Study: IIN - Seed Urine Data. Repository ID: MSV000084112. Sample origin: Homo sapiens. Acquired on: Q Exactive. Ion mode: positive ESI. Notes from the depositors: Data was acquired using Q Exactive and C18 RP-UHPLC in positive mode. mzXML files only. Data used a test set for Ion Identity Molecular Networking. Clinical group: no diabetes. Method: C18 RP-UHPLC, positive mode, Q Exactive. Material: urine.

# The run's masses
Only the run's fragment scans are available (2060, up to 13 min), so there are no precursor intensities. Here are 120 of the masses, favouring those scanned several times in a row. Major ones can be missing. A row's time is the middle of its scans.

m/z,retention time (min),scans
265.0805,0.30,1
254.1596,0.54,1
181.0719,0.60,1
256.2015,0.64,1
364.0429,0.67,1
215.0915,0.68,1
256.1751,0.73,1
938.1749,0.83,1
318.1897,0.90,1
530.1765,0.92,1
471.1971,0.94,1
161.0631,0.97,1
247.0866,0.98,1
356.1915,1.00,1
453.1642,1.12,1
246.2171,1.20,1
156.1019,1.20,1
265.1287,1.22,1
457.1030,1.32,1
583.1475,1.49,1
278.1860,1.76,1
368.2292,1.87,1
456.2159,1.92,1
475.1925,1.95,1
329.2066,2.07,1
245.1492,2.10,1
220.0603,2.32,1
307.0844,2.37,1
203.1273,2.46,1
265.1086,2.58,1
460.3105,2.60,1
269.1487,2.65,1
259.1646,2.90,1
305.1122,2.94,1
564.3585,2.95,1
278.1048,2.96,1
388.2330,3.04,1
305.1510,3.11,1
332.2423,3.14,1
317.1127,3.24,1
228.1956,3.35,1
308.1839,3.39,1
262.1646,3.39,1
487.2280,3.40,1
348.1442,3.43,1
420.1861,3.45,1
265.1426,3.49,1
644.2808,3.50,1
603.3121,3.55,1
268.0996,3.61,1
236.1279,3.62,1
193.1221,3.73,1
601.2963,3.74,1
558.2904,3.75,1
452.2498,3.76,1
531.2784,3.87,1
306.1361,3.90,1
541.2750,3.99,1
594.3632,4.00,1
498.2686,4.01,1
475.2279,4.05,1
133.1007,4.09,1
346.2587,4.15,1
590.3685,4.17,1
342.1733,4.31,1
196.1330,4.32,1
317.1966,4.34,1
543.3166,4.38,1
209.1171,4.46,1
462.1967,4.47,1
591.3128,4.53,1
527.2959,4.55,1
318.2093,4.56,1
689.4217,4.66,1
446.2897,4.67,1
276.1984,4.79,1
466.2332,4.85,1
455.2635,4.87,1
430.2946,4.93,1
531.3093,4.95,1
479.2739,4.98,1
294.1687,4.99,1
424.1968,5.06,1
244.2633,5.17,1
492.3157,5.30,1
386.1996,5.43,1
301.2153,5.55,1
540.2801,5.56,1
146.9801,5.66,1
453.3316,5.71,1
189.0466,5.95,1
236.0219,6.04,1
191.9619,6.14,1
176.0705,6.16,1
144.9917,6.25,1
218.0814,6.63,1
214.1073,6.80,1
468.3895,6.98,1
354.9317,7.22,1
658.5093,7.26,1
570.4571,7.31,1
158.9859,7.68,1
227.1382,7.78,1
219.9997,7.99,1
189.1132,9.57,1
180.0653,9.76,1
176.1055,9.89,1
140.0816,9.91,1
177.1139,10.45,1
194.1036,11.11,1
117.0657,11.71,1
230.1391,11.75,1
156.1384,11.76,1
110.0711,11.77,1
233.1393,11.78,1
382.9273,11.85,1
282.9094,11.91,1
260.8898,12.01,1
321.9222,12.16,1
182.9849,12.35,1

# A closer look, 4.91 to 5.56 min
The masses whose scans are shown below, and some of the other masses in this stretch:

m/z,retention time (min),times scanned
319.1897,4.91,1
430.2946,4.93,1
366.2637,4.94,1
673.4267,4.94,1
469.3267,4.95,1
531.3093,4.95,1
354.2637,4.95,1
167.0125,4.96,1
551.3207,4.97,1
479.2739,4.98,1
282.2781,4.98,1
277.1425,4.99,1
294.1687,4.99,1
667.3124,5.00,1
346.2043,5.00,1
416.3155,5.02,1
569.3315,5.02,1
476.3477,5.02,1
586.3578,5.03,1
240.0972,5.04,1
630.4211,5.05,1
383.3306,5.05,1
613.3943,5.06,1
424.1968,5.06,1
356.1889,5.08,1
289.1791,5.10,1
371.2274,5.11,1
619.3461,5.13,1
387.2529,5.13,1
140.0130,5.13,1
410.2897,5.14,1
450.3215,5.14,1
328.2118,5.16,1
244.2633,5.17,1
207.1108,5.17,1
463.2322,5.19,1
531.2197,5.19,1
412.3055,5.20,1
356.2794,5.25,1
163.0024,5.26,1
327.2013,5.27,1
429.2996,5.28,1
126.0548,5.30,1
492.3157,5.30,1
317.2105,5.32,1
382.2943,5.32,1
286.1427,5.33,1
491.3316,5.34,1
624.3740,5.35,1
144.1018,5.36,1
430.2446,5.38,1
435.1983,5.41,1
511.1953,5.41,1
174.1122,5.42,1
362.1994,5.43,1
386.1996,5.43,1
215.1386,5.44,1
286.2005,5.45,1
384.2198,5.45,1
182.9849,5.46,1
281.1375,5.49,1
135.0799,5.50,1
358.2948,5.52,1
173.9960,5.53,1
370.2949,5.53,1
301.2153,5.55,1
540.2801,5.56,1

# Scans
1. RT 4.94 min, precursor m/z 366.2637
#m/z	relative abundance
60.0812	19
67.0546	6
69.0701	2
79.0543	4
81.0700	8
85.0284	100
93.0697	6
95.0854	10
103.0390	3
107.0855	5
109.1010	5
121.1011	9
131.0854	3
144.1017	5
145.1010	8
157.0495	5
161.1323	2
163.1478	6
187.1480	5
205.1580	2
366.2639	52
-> acylcarnitine; CAR 14:3; C21H35NO4; [M+H]+.
Assigned peaks:
  60.0812: C3H10N+
  67.0546: C5H7+
  81.0700: C6H9+
  85.0284: C4H5O2+
  93.0697: C7H9+
  95.0854: C7H11+
  107.0855: C8H11+
  109.1010: C8H13+
  121.1011: C9H13+
  144.1017: C7H14NO2+
  145.1010: C11H13+
  157.0495: C7H9O4+
  163.1478: C12H19+
  187.1480: C14H19+
  366.2639: precursor

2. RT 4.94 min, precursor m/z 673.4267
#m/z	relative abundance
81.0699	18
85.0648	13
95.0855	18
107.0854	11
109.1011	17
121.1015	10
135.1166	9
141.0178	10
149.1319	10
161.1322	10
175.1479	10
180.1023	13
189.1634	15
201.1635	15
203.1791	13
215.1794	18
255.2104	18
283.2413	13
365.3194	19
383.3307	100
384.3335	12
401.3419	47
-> Small ions: 161.1322 C12H17+, 149.1319 C11H17+, 135.1166 C10H15+, 121.1015 C9H13+, 109.1011 C8H13+, 107.0854 C8H11+, 95.0855 C7H11+, 85.0648 C5H9O+, 81.0699 C6H9+. Tentative formulas, best first: C34H61N2O11+, score 0.19. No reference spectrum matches.

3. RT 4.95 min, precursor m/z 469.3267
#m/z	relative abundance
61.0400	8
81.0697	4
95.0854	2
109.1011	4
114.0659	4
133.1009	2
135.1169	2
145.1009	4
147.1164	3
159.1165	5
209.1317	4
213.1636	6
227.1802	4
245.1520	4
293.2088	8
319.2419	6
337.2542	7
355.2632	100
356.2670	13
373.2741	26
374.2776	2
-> Likely formula C25H41NO6 ([M+NH4]+, ion C25H45N2O6+). Confidence 0.84.
Structure candidates for C25H41NO6 [M+NH4]+, most likely first:
  CC(CCC(=O)O)C1CCC2C3C(O)CC4CC(OC(N)=O)CCC4(C)C3CC(O)C12C (in silico), p=0.22
  none of these, p=0.78
Assigned peaks:
  109.1011: C8H13+
  159.1165: C12H15+
  213.1636: C16H21+
  319.2419: C24H31+
  355.2632: C24H35O2+
  373.2741: C24H37O3+

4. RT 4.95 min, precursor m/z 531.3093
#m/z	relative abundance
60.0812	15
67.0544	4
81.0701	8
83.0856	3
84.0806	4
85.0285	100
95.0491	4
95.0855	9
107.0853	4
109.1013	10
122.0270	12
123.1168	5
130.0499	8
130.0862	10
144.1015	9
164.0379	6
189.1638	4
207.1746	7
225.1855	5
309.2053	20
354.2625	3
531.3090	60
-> Tentative formulas, best first: C26H47N2O7S+, score 0.61. Under C26H47N2O7S+: assigned ions: 309.2053 C18H29O4+, 225.1855 C14H25O2+, 207.1746 C14H23O+, 189.1638 C14H21+, 164.0379 C5H10NO3S+, 144.1015 C7H14NO2+, 130.0862 C6H12NO2+, 130.0499 C5H8NO3+, 123.1168 C9H15+, 122.0270 C3H8NO2S+, 109.1013 C8H13+, 107.0853 C8H11+, 95.0855 C7H11+, 85.0285 C4H5O2+, 81.0701 C6H9+, 67.0544 C5H7+, 60.0812 C3H10N+. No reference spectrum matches.

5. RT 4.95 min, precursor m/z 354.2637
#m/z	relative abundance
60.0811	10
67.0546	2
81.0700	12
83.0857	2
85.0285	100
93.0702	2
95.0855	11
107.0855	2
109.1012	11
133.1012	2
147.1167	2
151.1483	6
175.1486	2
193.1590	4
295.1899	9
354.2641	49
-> CAR 13:2, C20H35NO4, [M+H]+; acylcarnitine by its class-specific fragments. Double-bond position and branching are not determined.
Assigned peaks:
  60.0811: C3H10N+
  81.0700: C6H9+
  85.0285: C4H5O2+
  95.0855: C7H11+
  109.1012: C8H13+
  151.1483: C11H19+
  193.1590: C13H21O+
  295.1899: C17H27O4+ (loss of C3H9N)
  354.2641: precursor

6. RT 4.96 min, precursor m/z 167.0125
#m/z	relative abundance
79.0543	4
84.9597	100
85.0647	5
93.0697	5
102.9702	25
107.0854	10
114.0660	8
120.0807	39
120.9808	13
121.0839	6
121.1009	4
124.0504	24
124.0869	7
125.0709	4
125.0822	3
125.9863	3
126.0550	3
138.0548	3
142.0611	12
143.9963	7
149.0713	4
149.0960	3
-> Likely inorganic or metal-containing ion. A better scan would help confirm this. Confidence 0.78.

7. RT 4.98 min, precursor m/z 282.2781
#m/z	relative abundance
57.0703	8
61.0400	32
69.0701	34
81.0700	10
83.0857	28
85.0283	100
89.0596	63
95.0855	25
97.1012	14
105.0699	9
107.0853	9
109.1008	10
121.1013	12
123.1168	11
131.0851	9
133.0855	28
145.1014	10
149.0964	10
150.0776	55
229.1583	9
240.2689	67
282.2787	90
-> Precursor loses C2H2O to 240.2689. Small ions: 123.1168 C9H15+, 109.1008 C8H13+, 97.1012 C7H13+, 95.0855 C7H11+, 83.0857 C6H11+, 81.0700 C6H9+, 69.0701 C5H9+, 57.0703 C4H9+. No confident formula. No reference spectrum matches.

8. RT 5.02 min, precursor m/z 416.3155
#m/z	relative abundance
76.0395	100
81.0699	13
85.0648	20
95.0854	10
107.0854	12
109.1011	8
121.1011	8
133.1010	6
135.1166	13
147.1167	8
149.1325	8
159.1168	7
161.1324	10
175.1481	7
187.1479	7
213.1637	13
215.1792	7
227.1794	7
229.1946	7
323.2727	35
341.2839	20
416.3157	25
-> Ion formula C26H42NO3+; adduct and structure open. Confidence 1.00. Class: Steroids and steroid derivatives.
Assigned peaks:
  76.0395: C2H6NO2+
  81.0699: C6H9+
  85.0648: C5H9O+
  95.0854: C7H11+
  107.0854: C8H11+
  109.1011: C8H13+
  121.1011: C9H13+
  133.1010: C10H13+
  135.1166: C10H15+
  147.1167: C11H15+
  149.1325: C11H17+
  159.1168: C12H15+
  161.1324: C12H17+
  175.1481: C13H19+
  187.1479: C14H19+
  213.1637: C16H21+
  215.1792: C16H23+
  227.1794: C17H23+
  229.1946: C17H25+
  323.2727: C24H35+ (loss of C2H7NO3)
  341.2839: C24H37O+ (loss of C2H5NO2)
  416.3157: precursor

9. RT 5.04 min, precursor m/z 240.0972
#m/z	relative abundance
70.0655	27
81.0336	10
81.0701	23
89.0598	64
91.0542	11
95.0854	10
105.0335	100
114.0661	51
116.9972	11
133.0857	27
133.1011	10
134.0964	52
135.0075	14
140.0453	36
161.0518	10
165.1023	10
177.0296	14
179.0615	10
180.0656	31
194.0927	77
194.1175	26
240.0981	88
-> C10H14N3O4+ fits the precursor's mass; [M+H]+ of C10H13N3O4. Structure not assigned.
Assigned peaks:
  70.0655: C4H8N+
  81.0336: C5H5O+
  81.0701: C6H9+
  89.0598: C4H9O2+
  91.0542: C7H7+
  95.0854: C7H11+
  105.0335: C7H5O+
  114.0661: C4H8N3O+
  134.0964: C9H12N+
  140.0453: C5H6N3O2+
  165.1023: C9H13N2O+ (loss of CHNO3)
  177.0296: C8H5N2O3+
  180.0656: C9H10NO3+ (loss of CH4N2O)
  194.0927: C9H12N3O2+ (loss of CH2O2)
  240.0981: precursor

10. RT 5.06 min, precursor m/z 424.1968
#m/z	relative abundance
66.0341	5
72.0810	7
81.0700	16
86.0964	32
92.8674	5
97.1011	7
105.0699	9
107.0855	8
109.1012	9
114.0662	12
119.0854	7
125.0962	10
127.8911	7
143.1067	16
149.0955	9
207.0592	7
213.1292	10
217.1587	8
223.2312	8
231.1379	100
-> Small ions: 143.1067 C8H15O2+, 125.0962 C8H13O+, 119.0854 C9H11+, 114.0662 C4H8N3O+, 109.1012 C8H13+, 107.0855 C8H11+, 105.0699 C8H9+, 97.1011 C7H13+, 86.0964 C5H12N+, 81.0700 C6H9+, 72.0810 C4H10N+, 66.0341 C4H4N+. Commonly read as 86.0964 (leucine or isoleucine immonium), though other structures fit. No confident formula. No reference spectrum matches.

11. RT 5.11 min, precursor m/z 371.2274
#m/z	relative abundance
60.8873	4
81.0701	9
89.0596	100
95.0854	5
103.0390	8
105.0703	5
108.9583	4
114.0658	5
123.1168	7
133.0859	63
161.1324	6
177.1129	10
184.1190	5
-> Likely Octaethylene glycol, OCCOCCOCCOCCOCCOCCOCCOCCO or a close isomer (C16H34O9, [M+H]+). Confidence 0.90. Class: Organooxygen compounds.
Structure candidates for C16H34O9 [M+H]+, most likely first:
  Octaethylene glycol, OCCOCCOCCOCCOCCOCCOCCOCCO, p=0.44
  none of these, p=0.56
Assigned peaks:
  81.0701: C6H9+
  89.0596: C4H9O2+
  95.0854: C7H11+
  103.0390: C4H7O3+
  105.0703: C8H9+
  123.1168: C9H15+
  133.0859: C6H13O3+
  161.1324: C12H17+
  177.1129: C8H17O4+

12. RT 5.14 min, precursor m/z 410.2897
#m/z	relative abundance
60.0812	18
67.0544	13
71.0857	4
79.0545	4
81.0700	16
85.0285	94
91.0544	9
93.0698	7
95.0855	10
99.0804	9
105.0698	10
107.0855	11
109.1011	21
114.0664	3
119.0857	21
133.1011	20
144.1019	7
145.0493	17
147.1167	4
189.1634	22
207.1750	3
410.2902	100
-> CAR 16:3;O, C23H39NO5, [M+H]+; acylcarnitine by its class-specific fragments. The places of the oxygens and of any double bond are not determined.
Assigned peaks:
  60.0812: C3H10N+
  67.0544: C5H7+
  71.0857: C5H11+
  79.0545: C6H7+
  81.0700: C6H9+
  85.0285: C4H5O2+
  91.0544: C7H7+
  93.0698: C7H9+
  95.0855: C7H11+
  99.0804: C6H11O+
  105.0698: C8H9+
  107.0855: C8H11+
  109.1011: C8H13+
  119.0857: C9H11+
  133.1011: C10H13+
  144.1019: C7H14NO2+
  145.0493: C6H9O4+
  147.1167: C11H15+
  189.1634: C14H21+
  410.2902: precursor

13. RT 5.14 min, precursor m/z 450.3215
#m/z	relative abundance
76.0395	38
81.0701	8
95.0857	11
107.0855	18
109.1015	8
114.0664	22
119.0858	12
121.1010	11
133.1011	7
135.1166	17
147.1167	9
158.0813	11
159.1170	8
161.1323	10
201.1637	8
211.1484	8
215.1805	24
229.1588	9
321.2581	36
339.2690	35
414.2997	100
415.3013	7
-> C26H43NO5, [M+H]+: Glycoursodeoxycholic acid or an isomer (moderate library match). CC(CCC(=O)NCC(=O)O)C1CCC2C3C(O)CC4CC(O)CCC4(C)C3CCC12C Alternative with the same formula: glycodeoxycholic acid (CC(CCC(=O)NCC(=O)O)C1CCC2C3CCC4CC(O)CCC4(C)C3CC(O)C12C). Compound class: Lipids and lipid-like molecules / Steroids and steroid derivatives.
Assigned peaks:
  76.0395: C2H6NO2+
  81.0701: C6H9+
  95.0857: C7H11+
  107.0855: C8H11+
  109.1015: C8H13+
  119.0858: C9H11+
  121.1010: C9H13+
  133.1011: C10H13+
  135.1166: C10H15+
  147.1167: C11H15+
  158.0813: C7H12NO3+
  159.1170: C12H15+
  161.1323: C12H17+
  201.1637: C15H21+
  211.1484: C16H19+
  229.1588: C16H21O+
  321.2581: C24H33+
  339.2690: C24H35O+
  414.2997: C26H40NO3+ (loss of 2 H2O)

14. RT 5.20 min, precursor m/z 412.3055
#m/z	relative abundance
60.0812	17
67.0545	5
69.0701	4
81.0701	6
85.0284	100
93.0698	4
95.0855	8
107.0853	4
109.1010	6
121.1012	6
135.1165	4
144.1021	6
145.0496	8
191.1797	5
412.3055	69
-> Fragments are those of a acylcarnitine. Mass fits CAR 16:2;O, C23H41NO5, as [M+H]+.
Assigned peaks:
  60.0812: C3H10N+
  67.0545: C5H7+
  69.0701: C5H9+
  81.0701: C6H9+
  85.0284: C4H5O2+
  95.0855: C7H11+
  109.1010: C8H13+
  121.1012: C9H13+
  144.1021: C7H14NO2+
  145.0496: C6H9O4+
  191.1797: C14H23+
  412.3055: precursor

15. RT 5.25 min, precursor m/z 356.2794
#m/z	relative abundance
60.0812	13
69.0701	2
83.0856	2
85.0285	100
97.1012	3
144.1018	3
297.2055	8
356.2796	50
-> CAR 13:1, C20H37NO4, [M+H]+; acylcarnitine by its class-specific fragments. Double-bond position and branching are not determined.
Assigned peaks:
  60.0812: C3H10N+
  85.0285: C4H5O2+
  297.2055: C17H29O4+ (loss of C3H9N)
  356.2796: precursor

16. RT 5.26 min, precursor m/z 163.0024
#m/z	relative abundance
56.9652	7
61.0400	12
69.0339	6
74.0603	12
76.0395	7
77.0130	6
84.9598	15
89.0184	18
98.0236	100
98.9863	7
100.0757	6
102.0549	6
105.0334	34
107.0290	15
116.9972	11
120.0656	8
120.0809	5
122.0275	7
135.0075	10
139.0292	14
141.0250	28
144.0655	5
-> Precursor loses CO to 135.0075, CH2O2 to 116.9972. Small ions: 98.0236 C4H4NO2+. No confident formula. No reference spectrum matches.

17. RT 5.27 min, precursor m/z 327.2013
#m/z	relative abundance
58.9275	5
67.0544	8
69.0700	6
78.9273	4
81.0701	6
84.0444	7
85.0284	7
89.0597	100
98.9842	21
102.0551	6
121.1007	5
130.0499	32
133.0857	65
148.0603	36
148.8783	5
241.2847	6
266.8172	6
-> [M+H]+ of C14H30O8, probably heptaethylene glycol, OCCOCCOCCOCCOCCOCCOCCO. Confidence 0.71.
Structure candidates for C14H30O8 [M+H]+, most likely first:
  heptaethylene glycol, OCCOCCOCCOCCOCCOCCOCCO, p=0.71
  none of these, p=0.29
Assigned peaks:
  67.0544: C5H7+
  69.0700: C5H9+
  81.0701: C6H9+
  85.0284: C4H5O2+
  89.0597: C4H9O2+
  121.1007: C9H13+
  133.0857: C6H13O3+

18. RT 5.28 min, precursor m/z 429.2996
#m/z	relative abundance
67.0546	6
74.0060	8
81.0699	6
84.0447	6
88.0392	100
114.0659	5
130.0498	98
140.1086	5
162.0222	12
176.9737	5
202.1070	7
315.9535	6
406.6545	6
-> Small ions: 130.0498 C5H8NO3+, 88.0392 C3H6NO2+, 84.0447 C4H6NO+, 81.0699 C6H9+, 67.0546 C5H7+. No confident formula. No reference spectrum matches.

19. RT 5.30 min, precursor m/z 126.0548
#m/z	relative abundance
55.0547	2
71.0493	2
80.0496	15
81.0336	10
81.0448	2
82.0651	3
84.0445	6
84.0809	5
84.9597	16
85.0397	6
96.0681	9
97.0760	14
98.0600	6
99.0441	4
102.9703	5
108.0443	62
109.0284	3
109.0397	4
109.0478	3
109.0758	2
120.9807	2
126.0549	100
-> Likely formula C6H7NO2 ([M+H]+, ion C6H8NO2+). Confidence 0.92. Class: Phenols.
Structure candidates for C6H7NO2 [M+H]+, most likely first:
  4-aminobenzene-1,3-diol, Nc1ccc(O)cc1O, p=0.14
  4-Aminocatechol, Nc1ccc(O)c(O)c1, p=0.12
  3-aminobenzene-1,2-diol, Nc1cccc(O)c1O, p=0.07
  2-aminobenzene-1,3-diol, Nc1c(O)cccc1O, p=0.05
  aminohydroquinone, Nc1cc(O)ccc1O, p=0.04
  none of these, p=0.58
Assigned peaks:
  80.0496: C5H6N+ (loss of CH2O2)
  81.0336: C5H5O+ (loss of CH3NO)
  82.0651: C5H8N+ (loss of CO2)
  84.0445: C4H6NO+ (loss of C2H2O)
  98.0600: C5H8NO+ (loss of CO)
  99.0441: C5H7O2+ (loss of HCN)
  108.0443: C6H6NO+ (loss of H2O)
  109.0284: C6H5O2+ (loss of NH3)
  126.0549: precursor

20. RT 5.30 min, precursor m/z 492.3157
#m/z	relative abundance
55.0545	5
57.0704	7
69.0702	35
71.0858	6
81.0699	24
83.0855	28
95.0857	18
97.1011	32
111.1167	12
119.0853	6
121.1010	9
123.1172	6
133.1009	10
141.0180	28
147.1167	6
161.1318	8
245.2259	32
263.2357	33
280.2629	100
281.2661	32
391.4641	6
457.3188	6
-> Ion formula probably C24H46NO9+. A better scan would help confirm this. Confidence 0.87.
Assigned peaks:
  55.0545: C4H7+
  57.0704: C4H9+
  69.0702: C5H9+
  71.0858: C5H11+
  81.0699: C6H9+
  83.0855: C6H11+
  95.0857: C7H11+
  97.1011: C7H13+
  111.1167: C8H15+
  119.0853: C9H11+
  121.1010: C9H13+
  123.1172: C9H15+
  133.1009: C10H13+
  141.0180: C6H5O4+
  147.1167: C11H15+
  161.1318: C12H17+
  245.2259: C18H29+
  263.2357: C18H31O+
  280.2629: C18H34NO+

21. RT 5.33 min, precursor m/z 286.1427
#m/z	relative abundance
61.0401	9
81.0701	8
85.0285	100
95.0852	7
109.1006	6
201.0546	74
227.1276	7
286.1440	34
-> Ion formula probably C17H20NO3+. Confidence 0.72. Class: Benzodioxoles. A better scan would help confirm this.
Assigned peaks:
  81.0701: C6H9+
  85.0285: C4H5O2+
  95.0852: C7H11+
  109.1006: C8H13+
  201.0546: C12H9O3+ (loss of C5H11N)
  286.1440: precursor

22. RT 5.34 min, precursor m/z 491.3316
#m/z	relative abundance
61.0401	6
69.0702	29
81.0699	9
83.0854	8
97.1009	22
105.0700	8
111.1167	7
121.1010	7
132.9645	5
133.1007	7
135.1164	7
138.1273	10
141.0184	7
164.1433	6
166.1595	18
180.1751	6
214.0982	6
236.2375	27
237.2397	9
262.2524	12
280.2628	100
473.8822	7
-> Small ions: 166.1595 C11H20N+, 164.1433 C11H18N+, 141.0184 C6H5O4+, 138.1273 C9H16N+, 135.1164 C10H15+, 133.1007 C10H13+, 121.1010 C9H13+, 111.1167 C8H15+, 105.0700 C8H9+, 97.1009 C7H13+, 83.0854 C6H11+, 81.0699 C6H9+, 69.0702 C5H9+. Tentative formulas, best first: C24H47N2O8+, score 0.30. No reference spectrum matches.

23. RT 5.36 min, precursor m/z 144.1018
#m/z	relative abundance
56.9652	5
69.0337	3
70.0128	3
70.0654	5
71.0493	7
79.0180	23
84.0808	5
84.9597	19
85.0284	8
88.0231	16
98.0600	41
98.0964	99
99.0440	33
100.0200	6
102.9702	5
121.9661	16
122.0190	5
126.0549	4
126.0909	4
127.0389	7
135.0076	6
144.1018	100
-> Ion formula C7H14NO2+; adduct and structure open. Confidence 1.00.
Assigned peaks:
  70.0654: C4H8N+ (loss of C3H6O2)
  71.0493: C4H7O+ (loss of C3H7NO)
  79.0180: C5H3O+
  84.0808: C5H10N+ (loss of C2H4O2)
  85.0284: C4H5O2+ (loss of C3H9N)
  98.0600: C5H8NO+ (loss of C2H6O)
  98.0964: C6H12N+ (loss of CH2O2)
  99.0440: C5H7O2+ (loss of C2H7N)
  144.1018: precursor

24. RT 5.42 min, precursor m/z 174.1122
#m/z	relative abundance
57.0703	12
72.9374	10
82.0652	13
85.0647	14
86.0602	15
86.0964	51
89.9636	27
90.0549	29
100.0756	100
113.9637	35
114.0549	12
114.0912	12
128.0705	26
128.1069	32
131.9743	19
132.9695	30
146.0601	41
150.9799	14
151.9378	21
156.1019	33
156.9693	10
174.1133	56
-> Likely formula C8H15NO3 ([M+H]+, ion C8H16NO3+). Confidence 0.94.
Structure candidates for C8H15NO3 [M+H]+, most likely first:
  N-acetyl-l-leucine, CC(=O)NC(CC(C)C)C(=O)O, p=0.16
  N-Acetyl-allo-isoleucine, CCC(C)C(NC(C)=O)C(=O)O, p=0.04
  N-acetyl-d-norleucine, CCCCC(NC(C)=O)C(=O)O, p=0.04
  none of these, p=0.76
Assigned peaks:
  57.0703: C4H9+
  82.0652: C5H8N+ (loss of C3H8O3)
  85.0647: C5H9O+ (loss of C3H7NO2)
  86.0602: C4H8NO+ (loss of C4H8O2)
  86.0964: C5H12N+ (loss of C3H4O3)
  90.0549: C3H8NO2+ (loss of C5H8O)
  100.0756: C5H10NO+ (loss of C3H6O2)
  114.0549: C5H8NO2+ (loss of C3H8O)
  114.0912: C6H12NO+ (loss of C2H4O2)
  128.0705: C6H10NO2+ (loss of C2H6O)
  128.1069: C7H14NO+ (loss of CH2O2)
  156.1019: C8H14NO2+ (loss of H2O)
  174.1133: precursor

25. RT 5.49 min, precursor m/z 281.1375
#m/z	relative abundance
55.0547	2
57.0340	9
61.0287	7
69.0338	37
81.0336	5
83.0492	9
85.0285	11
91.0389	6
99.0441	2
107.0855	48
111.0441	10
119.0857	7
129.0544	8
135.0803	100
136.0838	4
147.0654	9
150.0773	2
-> Ion formula C15H21O5+; adduct and structure open. Confidence 1.00.
Structure candidates for C15H22O6 [M+H-H2O]+, most likely first:
  Cc1ccc(C2OC(CO)C(O)C(C(O)CO)O2)cc1C, p=0.27
  Cc1ccc(C2OCC(O)C(C(O)C(O)CO)O2)cc1C, p=0.09
  Cc1ccc(C2OCC(O)C(C(O)C(O)CO)O2)c(C)c1, p=0.07
  none of these, p=0.57
Assigned peaks:
  57.0340: C3H5O+
  61.0287: C2H5O2+
  69.0338: C4H5O+
  81.0336: C5H5O+
  83.0492: C5H7O+
  85.0285: C4H5O2+
  91.0389: C3H7O3+
  107.0855: C8H11+
  111.0441: C6H7O2+
  119.0857: C9H11+
  129.0544: C6H9O3+
  135.0803: C9H11O+
  147.0654: C6H11O4+

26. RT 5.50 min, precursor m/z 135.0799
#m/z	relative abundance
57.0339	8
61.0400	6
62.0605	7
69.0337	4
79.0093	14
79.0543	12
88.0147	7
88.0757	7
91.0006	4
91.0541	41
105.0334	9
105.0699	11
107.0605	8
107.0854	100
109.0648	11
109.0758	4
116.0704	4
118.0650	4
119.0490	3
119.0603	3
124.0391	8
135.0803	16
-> Ion formula C9H11O+; adduct and structure open. Possibly formed in the source. Confidence 0.99.
Assigned peaks:
  57.0339: C3H5O+ (loss of C6H6)
  79.0543: C6H7+ (loss of C3H4O)
  91.0541: C7H7+ (loss of C2H4O)
  105.0334: C7H5O+ (loss of C2H6)
  105.0699: C8H9+ (loss of CH2O)
  107.0854: C8H11+ (loss of CO)
  109.0648: C7H9O+ (loss of C2H2)
  135.0803: precursor

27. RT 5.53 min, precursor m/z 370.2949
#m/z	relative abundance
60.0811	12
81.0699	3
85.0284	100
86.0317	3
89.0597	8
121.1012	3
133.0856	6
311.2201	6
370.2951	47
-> Level 3: CAR 14:1 | C21H39NO4 | [M+H]+.
Assigned peaks:
  60.0811: C3H10N+
  85.0284: C4H5O2+
  370.2951: precursor

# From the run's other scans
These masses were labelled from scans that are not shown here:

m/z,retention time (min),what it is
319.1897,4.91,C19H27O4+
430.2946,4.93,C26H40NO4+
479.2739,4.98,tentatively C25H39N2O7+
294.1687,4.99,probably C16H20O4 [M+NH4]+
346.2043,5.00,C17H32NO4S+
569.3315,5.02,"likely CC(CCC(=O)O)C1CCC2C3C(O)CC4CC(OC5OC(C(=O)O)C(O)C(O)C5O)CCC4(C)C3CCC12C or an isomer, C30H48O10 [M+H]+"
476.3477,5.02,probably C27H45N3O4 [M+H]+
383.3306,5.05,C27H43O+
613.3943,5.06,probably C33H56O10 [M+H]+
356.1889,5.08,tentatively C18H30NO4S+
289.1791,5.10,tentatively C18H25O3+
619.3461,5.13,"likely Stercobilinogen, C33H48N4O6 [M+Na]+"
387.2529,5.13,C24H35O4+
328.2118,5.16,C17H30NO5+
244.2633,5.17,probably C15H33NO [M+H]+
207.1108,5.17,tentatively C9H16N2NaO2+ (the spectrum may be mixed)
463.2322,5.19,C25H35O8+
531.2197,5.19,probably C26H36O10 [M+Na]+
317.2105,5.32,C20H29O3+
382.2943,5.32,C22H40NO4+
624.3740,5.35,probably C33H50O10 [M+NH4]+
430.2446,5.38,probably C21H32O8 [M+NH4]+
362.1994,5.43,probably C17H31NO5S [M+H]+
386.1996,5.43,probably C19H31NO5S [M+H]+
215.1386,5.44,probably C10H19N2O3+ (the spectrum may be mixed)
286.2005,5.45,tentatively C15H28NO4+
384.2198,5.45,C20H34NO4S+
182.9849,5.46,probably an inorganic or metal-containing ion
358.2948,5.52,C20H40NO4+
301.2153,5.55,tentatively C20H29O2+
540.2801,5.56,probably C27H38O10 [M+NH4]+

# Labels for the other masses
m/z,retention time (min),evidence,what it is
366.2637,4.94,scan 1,"CAR 14:3, C21H35NO4 [M+H]+"
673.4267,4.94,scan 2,not assigned
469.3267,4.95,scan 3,probably C25H41NO6 [M+NH4]+
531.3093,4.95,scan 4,not assigned
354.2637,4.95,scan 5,"CAR 13:2, C20H35NO4 [M+H]+"
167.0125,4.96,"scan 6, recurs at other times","probably an inorganic or metal-containing ion (perhaps background, or a peak's tail)"
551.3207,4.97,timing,probably [M+H-H2O]+ of the molecule that gives 569.3315 (C30H48O10)
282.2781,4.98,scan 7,not assigned
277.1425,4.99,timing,probably [M+H]+ of the molecule that gives 294.1687 (C16H20O4)
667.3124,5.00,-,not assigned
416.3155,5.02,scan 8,C26H42NO3+
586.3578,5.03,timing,probably [M+NH4]+ of the molecule that gives 569.3315 (C30H48O10)
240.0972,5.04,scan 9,probably C10H13N3O4 [M+H]+
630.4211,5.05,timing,probably [M+NH4]+ of the molecule that gives 613.3943 (C33H56O10)
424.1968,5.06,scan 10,not assigned
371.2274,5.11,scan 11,"likely Octaethylene glycol or an isomer, C16H34O9 [M+H]+, usually a lab contaminant"
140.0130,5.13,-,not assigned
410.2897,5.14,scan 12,"CAR 16:3;O, C23H39NO5 [M+H]+"
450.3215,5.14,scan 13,"tentatively Glycoursodeoxycholic acid or an isomer, C26H43NO5 [M+H]+"
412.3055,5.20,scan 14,"CAR 16:2;O, C23H41NO5 [M+H]+"
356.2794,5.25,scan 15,"CAR 13:1, C20H37NO4 [M+H]+"
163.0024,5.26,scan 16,not assigned
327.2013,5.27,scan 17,"likely heptaethylene glycol, C14H30O8 [M+H]+, usually a lab contaminant"
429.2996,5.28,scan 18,not assigned
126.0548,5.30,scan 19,probably C6H7NO2 [M+H]+
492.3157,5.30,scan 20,tentatively C24H46NO9+
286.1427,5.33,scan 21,tentatively C17H20NO3+
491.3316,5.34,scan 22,not assigned
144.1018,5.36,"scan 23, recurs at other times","C7H14NO2+ (perhaps background, or a peak's tail)"
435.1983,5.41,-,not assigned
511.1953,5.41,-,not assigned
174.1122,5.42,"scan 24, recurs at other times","probably C8H15NO3 [M+H]+ (perhaps background, or a peak's tail)"
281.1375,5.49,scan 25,C15H21O5+
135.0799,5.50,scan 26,C9H11O+
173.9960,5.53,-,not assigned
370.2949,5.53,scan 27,"CAR 14:1, C21H39NO4 [M+H]+"

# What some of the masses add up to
- At 4.99 min, 2 masses probably come from one molecule, C16H20O4: 294.1687 [M+NH4]+ and 277.1425 [M+H]+.
- At 5.02 min, 3 masses probably come from one molecule, likely CC(CCC(=O)O)C1CCC2C3C(O)CC4CC(OC5OC(C(=O)O)C(O)C(O)C5O)CCC4(C)C3CCC12C or an isomer (C30H48O10): 569.3315 [M+H]+, 586.3578 [M+NH4]+ and 551.3207 [M+H-H2O]+.
- At 5.06 min, 2 masses probably come from one molecule, C33H56O10: 613.3943 [M+H]+ and 630.4211 [M+NH4]+.